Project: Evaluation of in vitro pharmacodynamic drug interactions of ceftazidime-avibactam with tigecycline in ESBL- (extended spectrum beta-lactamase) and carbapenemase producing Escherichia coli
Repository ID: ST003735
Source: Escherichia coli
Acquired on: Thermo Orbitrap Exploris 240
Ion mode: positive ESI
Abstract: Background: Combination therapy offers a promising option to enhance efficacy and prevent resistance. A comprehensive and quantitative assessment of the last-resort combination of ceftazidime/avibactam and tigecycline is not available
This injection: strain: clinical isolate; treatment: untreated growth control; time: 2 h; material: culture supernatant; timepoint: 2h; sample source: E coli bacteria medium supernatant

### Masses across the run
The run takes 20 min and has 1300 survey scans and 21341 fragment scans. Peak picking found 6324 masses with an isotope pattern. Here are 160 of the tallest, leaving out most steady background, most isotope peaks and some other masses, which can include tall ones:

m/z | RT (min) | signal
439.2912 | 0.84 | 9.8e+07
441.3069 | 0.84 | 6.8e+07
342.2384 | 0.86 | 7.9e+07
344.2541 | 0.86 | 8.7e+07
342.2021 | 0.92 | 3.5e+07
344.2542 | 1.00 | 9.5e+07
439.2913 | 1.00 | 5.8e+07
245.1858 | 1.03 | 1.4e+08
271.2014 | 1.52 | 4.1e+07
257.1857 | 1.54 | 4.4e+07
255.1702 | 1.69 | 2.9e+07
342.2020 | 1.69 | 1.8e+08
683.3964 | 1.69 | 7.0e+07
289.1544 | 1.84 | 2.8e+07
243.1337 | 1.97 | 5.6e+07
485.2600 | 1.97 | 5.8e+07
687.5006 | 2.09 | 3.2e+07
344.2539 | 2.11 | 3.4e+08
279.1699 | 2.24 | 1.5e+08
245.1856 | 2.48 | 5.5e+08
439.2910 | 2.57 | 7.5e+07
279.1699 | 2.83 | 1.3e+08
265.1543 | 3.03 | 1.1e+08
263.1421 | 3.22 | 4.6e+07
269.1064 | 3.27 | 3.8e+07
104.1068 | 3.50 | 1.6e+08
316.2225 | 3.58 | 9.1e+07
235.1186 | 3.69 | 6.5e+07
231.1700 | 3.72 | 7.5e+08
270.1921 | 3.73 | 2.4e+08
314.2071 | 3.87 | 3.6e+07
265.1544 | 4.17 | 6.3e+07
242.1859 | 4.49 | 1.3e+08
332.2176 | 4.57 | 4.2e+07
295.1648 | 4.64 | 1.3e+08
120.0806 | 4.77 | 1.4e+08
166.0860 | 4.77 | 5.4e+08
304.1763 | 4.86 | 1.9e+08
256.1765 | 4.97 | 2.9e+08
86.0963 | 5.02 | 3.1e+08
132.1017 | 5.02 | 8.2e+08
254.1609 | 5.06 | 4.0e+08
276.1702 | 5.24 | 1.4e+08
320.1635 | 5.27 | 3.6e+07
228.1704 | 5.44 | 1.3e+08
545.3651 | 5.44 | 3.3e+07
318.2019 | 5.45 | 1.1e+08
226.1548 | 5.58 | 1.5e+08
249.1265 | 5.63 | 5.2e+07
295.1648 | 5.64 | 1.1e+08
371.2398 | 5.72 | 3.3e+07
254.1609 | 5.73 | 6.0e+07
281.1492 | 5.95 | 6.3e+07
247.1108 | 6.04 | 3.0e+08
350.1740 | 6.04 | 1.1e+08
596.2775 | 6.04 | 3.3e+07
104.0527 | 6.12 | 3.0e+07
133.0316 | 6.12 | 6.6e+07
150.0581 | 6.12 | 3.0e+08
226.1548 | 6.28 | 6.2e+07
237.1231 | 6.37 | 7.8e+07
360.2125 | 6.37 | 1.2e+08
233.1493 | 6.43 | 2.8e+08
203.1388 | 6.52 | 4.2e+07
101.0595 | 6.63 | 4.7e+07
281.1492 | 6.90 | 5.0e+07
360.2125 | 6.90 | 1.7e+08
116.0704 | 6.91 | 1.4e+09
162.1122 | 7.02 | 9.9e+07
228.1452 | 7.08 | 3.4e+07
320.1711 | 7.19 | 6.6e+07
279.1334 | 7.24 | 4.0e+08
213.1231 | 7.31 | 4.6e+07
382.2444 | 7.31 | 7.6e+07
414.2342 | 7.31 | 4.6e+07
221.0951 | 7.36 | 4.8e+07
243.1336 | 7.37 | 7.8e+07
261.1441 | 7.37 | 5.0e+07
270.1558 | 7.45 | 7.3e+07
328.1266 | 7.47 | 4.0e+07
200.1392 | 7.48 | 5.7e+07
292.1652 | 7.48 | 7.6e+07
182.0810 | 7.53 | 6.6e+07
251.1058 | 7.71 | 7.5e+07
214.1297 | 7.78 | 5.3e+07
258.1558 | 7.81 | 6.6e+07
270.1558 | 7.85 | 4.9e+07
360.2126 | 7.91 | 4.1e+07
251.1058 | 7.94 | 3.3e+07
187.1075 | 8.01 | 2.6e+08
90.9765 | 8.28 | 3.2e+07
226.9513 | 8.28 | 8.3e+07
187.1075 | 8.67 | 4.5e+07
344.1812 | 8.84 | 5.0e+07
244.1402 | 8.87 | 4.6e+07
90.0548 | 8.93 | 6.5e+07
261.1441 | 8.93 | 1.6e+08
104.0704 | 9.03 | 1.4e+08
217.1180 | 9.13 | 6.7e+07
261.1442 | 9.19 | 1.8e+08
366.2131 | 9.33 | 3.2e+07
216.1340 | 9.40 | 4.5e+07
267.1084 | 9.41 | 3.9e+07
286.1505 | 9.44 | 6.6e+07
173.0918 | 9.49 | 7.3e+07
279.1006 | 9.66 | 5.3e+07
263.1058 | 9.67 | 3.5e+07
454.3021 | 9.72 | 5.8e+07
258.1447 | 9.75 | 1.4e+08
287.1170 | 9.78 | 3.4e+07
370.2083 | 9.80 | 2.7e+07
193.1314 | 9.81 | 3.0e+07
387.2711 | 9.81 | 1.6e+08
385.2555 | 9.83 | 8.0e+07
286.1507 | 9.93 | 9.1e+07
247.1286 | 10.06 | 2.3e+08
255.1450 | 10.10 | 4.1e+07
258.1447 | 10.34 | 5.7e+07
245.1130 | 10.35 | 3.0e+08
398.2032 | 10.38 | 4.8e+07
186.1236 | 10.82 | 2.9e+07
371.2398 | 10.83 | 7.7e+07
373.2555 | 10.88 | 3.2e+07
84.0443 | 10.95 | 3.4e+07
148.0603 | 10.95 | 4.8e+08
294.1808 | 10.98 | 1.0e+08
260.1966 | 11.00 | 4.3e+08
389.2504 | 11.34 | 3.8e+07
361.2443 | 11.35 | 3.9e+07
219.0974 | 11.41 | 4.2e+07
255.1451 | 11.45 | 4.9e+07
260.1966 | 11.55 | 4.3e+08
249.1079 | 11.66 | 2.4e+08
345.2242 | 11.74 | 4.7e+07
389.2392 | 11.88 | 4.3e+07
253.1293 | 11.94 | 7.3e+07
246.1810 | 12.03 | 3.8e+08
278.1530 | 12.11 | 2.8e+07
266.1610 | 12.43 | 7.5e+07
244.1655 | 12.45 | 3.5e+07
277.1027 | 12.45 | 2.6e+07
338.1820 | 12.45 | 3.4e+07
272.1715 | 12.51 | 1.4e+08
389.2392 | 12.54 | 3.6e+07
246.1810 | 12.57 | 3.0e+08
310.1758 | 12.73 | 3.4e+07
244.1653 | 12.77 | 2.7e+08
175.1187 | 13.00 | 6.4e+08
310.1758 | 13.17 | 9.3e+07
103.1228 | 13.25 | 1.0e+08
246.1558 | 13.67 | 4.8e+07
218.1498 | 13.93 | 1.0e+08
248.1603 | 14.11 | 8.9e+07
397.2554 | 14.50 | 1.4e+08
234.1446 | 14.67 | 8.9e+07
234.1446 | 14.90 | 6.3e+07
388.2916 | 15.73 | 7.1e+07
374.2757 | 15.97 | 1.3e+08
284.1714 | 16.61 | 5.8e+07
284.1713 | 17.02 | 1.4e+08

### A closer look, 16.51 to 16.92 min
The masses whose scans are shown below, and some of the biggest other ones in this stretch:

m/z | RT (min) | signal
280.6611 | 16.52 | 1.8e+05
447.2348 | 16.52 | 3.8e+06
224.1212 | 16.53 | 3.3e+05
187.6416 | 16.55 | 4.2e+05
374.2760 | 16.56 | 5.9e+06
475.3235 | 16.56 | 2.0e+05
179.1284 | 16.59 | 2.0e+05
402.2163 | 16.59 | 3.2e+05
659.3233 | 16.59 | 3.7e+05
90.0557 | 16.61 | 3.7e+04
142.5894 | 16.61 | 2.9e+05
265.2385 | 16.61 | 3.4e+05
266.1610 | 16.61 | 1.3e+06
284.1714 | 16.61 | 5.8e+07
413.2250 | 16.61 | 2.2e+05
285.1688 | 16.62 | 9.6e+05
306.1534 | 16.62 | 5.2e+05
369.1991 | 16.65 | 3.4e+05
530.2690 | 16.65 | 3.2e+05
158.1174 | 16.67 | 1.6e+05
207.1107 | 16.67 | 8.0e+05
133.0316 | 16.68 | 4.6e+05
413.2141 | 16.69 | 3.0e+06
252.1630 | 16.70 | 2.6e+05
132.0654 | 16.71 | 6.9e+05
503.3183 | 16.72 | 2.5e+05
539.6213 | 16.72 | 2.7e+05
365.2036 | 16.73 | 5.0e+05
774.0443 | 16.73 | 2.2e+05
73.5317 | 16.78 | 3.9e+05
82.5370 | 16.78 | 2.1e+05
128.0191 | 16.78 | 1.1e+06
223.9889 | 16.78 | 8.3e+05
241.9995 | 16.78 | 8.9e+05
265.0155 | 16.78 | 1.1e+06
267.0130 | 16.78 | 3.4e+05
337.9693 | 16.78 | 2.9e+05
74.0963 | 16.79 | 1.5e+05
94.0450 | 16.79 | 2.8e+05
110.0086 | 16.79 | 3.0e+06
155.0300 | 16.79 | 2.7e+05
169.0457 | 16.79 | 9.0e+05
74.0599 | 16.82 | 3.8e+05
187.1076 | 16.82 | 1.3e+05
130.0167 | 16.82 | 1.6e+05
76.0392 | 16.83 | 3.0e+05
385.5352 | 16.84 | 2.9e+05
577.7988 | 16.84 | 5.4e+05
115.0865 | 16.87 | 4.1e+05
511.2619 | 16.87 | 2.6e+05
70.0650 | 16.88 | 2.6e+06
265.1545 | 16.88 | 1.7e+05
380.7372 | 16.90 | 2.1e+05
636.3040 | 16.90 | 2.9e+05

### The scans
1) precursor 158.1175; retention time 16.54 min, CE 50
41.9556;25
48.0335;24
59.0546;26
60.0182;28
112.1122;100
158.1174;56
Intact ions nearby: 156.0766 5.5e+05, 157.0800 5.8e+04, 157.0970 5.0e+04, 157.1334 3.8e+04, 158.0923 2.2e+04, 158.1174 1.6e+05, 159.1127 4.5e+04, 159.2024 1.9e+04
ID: Likely formula C8H15NO2 ([M+H]+, ion C8H16NO2+).

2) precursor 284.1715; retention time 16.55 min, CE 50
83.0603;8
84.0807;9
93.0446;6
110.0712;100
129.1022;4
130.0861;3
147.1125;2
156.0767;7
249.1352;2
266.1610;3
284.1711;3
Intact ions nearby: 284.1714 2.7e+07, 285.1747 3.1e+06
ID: Tentatively Histidinyl-Lysine, NCCCCC(NC(=O)C(N)Cc1c[nH]cn1)C(=O)O or a related isomer (C12H21N5O3, [M+H]+). Likely class: Carboxylic acids and derivatives.
Peaks:
- 83.0603 C4H7N2+
- 84.0807 C5H10N+
- 93.0446 C5H5N2+
- 110.0712 C5H8N3+
- 129.1022 C6H13N2O+
- 156.0767 C6H10N3O2+
- 284.1711 precursor
Possible structures for C12H21N5O3 [M+H]+ (probability):
- Histidinyl-Lysine, NCCCCC(NC(=O)C(N)Cc1c[nH]cn1)C(=O)O (0.33)
- lysylhistidine, NCCCCC(N)C(=O)NC(Cc1cnc[nH]1)C(=O)O (0.14)
- none of these (0.53)

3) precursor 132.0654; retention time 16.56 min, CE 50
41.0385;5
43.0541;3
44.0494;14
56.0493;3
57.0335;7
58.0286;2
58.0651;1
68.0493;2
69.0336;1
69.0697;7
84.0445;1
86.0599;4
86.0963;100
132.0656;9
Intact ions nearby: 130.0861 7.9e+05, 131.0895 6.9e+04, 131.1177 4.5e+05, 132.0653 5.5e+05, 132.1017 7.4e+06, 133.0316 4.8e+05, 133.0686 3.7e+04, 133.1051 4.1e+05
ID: The ion is C5H10NO3+. Much of the strong signal is not assigned to this ion. The spectrum may be mixed.

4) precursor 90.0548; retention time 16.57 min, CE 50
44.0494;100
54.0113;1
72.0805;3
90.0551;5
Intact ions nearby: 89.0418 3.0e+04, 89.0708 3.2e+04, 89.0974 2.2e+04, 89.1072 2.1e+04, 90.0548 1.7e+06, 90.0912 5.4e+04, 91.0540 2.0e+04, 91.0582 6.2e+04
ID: Likely formula C3H7NO2 ([M+H]+, ion C3H8NO2+).
Peaks:
- 44.0494 C2H6N+ (loss of CH2O2)
- 90.0551 precursor
Possible structures for C3H7NO2 [M+H]+ (probability):
- Alanine, CC(N)C(=O)O (0.34)
- Sarcosine, CNCC(=O)O (0.03)
- none of these (0.63)

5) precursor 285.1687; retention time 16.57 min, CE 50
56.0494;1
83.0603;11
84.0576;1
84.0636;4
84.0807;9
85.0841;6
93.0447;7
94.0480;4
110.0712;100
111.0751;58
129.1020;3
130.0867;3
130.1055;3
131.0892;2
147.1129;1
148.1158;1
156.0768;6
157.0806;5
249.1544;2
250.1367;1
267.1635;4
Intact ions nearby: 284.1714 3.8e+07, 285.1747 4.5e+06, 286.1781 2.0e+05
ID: Fragments with one fitting formula: 156.0768 C6H10N3O2+, 110.0712 C5H8N3+, 93.0447 C5H5N2+, 84.0807 C5H10N+, 83.0603 C4H7N2+. No formula scored well. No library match. The spectrum may be mixed.

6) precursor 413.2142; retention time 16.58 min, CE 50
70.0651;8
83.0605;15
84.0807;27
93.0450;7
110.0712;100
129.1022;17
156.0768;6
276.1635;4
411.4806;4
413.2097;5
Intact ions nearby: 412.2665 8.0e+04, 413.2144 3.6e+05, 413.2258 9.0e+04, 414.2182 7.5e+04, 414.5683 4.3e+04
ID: Tentatively NCCCCC(NC(=O)C(N)Cc1cnc[nH]1)C(=O)NC(CCC(=O)O)C(=O)O or a related isomer (C17H28N6O6, [M+H]+). Likely class: Polypeptides.
Peaks:
- 70.0651 C4H8N+
- 83.0605 C4H7N2+
- 84.0807 C5H10N+
- 93.0450 C5H5N2+
- 110.0712 C5H8N3+
- 129.1022 C6H13N2O+
- 156.0768 C6H10N3O2+
- 413.2097 precursor

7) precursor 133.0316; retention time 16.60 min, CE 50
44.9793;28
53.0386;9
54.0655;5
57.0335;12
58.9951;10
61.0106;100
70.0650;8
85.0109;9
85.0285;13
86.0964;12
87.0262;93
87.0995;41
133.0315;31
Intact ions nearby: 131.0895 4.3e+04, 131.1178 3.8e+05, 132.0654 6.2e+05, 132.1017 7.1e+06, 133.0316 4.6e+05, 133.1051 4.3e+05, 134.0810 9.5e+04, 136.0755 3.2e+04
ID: Losses from the precursor: CH2O2 to 87.0262. Fragments with one fitting formula: 85.0285 C4H5O2+, 57.0335 C3H5O+, 53.0386 C4H5+. No formula scored well. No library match. The spectrum may be mixed.

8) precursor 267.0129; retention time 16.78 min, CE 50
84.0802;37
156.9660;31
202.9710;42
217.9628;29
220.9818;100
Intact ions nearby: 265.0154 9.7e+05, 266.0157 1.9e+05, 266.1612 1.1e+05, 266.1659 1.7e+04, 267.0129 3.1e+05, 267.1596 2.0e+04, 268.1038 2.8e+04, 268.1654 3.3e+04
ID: Reads as inorganic or metal-containing ion.

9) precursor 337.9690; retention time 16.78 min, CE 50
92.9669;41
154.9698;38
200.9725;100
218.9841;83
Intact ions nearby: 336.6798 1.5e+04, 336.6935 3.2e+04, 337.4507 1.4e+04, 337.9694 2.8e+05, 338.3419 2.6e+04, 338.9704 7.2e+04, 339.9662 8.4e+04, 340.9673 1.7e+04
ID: Reads as inorganic or metal-containing ion. This scan alone may not settle the call.

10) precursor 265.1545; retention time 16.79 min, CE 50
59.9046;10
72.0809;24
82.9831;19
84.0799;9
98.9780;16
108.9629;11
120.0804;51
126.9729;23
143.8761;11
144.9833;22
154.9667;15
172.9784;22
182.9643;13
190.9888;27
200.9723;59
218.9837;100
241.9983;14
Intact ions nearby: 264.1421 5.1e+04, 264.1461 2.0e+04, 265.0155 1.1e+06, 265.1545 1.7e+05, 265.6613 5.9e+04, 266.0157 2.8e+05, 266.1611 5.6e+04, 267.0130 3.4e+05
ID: Likely formula C14H20N2O3 ([M+H]+, ion C14H21N2O3+). Much of the strong signal is not assigned to this ion. The spectrum may be mixed.

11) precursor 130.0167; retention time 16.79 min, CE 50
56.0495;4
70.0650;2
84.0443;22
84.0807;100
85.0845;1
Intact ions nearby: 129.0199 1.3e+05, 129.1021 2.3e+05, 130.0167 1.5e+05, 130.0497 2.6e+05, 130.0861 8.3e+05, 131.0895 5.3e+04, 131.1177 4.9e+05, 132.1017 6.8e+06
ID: No formula scored well. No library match. The spectrum may be mixed.

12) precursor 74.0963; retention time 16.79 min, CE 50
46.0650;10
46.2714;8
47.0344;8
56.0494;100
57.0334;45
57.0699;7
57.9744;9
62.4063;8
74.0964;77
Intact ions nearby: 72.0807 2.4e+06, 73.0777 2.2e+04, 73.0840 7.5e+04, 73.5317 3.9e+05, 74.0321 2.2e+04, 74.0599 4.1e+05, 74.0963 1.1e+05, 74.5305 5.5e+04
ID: Ion formula probably C4H12N+. The spectrum may be mixed.

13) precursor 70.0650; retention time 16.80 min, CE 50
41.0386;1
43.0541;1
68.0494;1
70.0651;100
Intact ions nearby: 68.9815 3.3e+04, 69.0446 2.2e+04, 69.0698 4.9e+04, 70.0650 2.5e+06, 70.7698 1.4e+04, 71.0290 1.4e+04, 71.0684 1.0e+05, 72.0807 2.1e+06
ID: The ion is C4H8N+.
Peaks:
- 41.0386 C3H5+ (loss of CH3N)
- 43.0541 C3H7+ (loss of HCN)
- 70.0651 precursor

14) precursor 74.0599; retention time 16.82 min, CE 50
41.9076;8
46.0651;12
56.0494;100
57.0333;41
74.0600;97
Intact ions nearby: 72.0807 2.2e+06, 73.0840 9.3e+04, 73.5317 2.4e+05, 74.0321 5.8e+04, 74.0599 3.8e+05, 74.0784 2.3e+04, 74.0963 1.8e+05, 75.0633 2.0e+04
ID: Likely formula C3H7NO ([M+H]+, ion C3H8NO+).
Peaks:
- 46.0651 C2H8N+ (loss of CO)
- 56.0494 C3H6N+ (loss of H2O)
- 57.0333 C3H5O+ (loss of NH3)
- 74.0600 precursor
Possible structures for C3H7NO [M+H]+ (probability):
- Aminoacetone, CC(=O)CN (0.39)
- Propanamide, CCC(N)=O (0.09)
- 2-aminoprop-2-en-1-ol, C=C(N)CO (0.03)
- none of these (0.49)

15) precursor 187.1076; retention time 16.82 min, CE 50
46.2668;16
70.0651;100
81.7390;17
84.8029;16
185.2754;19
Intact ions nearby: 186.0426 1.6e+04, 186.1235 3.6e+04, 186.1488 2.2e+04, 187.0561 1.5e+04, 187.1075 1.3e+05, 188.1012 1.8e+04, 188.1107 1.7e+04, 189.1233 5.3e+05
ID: Likely formula C8H14N2O3 ([M+H]+, ion C8H15N2O3+). This scan alone may not settle the call.
Peaks:
- 70.0651 C4H8N+

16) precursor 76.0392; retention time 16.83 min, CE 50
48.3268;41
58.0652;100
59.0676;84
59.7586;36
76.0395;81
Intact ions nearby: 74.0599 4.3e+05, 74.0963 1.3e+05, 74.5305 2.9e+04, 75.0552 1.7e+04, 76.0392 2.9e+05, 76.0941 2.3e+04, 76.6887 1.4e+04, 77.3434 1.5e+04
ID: Ion formula probably C2H6NO2+. Much of the strong signal is not assigned to this ion.

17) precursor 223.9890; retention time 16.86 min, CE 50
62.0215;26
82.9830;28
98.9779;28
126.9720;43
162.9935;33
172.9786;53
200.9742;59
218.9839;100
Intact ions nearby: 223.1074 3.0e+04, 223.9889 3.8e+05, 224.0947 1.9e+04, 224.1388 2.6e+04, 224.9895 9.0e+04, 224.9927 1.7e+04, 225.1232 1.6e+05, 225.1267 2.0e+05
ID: Reads as inorganic or metal-containing ion.

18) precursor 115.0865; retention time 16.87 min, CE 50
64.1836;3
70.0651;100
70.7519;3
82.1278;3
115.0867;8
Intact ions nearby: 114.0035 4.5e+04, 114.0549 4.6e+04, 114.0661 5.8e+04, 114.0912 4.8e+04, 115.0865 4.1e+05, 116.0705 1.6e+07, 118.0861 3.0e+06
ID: The ion is C5H11N2O+. Likely class: Carboxylic acids and derivatives. This scan alone may not settle the call.
Peaks:
- 70.0651 C4H8N+ (loss of CH3NO)
- 115.0867 precursor
Possible structures (probability):
- 3-aminopiperidin-2-one, NC1CCCNC1=O as [M+H]+ (0.31)
- Ornithine, NCCCC(N)C(=O)O as [M+H-H2O]+ (0.25)
- prolinamide, NC(=O)C1CCCN1 as [M+H]+ (0.06)
- none of these (0.38)

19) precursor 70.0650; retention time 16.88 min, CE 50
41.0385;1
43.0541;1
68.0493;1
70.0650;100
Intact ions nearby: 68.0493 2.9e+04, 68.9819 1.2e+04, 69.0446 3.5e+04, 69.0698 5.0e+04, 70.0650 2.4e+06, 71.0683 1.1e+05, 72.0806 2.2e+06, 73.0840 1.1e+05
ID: The ion is C4H8N+.
Peaks:
- 41.0385 C3H5+ (loss of CH3N)
- 43.0541 C3H7+ (loss of HCN)
- 70.0650 precursor

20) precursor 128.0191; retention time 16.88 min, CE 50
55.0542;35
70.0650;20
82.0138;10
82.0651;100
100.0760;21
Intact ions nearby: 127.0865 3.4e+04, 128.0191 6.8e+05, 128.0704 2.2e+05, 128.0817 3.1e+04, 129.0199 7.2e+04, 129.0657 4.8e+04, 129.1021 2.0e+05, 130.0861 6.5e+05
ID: Losses from the precursor: CH2O2 to 82.0138. No formula scored well. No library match.

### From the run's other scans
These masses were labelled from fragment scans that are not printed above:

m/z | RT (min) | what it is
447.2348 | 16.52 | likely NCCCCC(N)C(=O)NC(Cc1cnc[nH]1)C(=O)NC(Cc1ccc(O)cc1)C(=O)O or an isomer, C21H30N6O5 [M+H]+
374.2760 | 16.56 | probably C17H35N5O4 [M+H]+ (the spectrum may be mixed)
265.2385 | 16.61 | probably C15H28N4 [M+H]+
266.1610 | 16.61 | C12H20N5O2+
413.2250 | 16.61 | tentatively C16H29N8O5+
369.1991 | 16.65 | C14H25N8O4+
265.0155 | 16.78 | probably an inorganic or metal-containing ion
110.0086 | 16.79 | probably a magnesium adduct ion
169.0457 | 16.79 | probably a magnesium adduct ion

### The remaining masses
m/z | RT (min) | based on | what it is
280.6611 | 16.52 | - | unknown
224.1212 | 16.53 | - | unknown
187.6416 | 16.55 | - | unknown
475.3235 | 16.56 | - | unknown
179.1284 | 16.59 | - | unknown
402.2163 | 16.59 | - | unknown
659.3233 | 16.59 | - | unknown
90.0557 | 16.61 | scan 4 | probably C3H7NO2 [M+H]+
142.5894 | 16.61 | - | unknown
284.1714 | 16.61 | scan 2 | tentatively Histidinyl-Lysine or an isomer, C12H21N5O3 [M+H]+
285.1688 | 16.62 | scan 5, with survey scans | probably an isotope peak of 284.1714
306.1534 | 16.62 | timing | probably [M+Na]+ of the molecule that gives 284.1714 (tentatively Histidinyl-Lysine or an isomer)
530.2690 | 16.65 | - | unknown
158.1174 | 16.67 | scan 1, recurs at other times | probably C8H15NO2 [M+H]+ (perhaps background, or a peak's tail)
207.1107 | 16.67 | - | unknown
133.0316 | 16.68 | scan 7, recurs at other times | unknown (perhaps background, or a peak's tail)
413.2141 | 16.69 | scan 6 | tentatively NCCCCC(NC(=O)C(N)Cc1cnc[nH]1)C(=O)NC(CCC(=O)O)C(=O)O or an isomer, C17H28N6O6 [M+H]+
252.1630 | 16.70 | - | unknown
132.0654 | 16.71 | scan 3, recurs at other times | probably C5H10NO3+ (the spectrum may be mixed) (perhaps background, or a peak's tail)
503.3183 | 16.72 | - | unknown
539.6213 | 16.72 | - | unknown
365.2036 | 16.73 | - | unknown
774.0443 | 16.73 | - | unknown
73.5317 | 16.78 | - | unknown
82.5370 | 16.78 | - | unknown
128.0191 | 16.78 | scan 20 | unknown
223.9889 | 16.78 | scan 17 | probably an inorganic or metal-containing ion
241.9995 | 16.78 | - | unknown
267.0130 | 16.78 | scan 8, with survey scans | probably an isotope peak of 265.0155
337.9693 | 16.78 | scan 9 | probably an inorganic or metal-containing ion
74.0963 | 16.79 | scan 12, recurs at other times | tentatively C4H12N+ (the spectrum may be mixed) (perhaps background, or a peak's tail)
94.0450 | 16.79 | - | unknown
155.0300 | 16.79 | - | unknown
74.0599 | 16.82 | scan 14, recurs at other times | probably C3H7NO [M+H]+ (perhaps background, or a peak's tail)
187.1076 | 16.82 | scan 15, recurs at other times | probably C8H14N2O3 [M+H]+ (perhaps background, or a peak's tail)
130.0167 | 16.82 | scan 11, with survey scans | probably an isotope peak of 128.0191
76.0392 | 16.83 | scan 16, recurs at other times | tentatively C2H6NO2+ (the spectrum may be mixed) (perhaps background, or a peak's tail)
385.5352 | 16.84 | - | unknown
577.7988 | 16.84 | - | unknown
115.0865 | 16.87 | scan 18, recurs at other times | probably C5H11N2O+ (perhaps background, or a peak's tail)
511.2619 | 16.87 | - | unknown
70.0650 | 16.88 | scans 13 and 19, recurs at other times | C4H8N+ (perhaps background, or a peak's tail)
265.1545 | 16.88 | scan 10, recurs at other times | probably C14H20N2O3 [M+H]+ (the spectrum may be mixed) (perhaps background, or a peak's tail)
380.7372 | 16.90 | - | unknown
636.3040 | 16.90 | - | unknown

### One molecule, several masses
- At 16.61 min, 2 masses probably come from one molecule, tentatively Histidinyl-Lysine or an isomer (C12H21N5O3): 284.1714 [M+H]+ and 306.1534 [M+Na]+.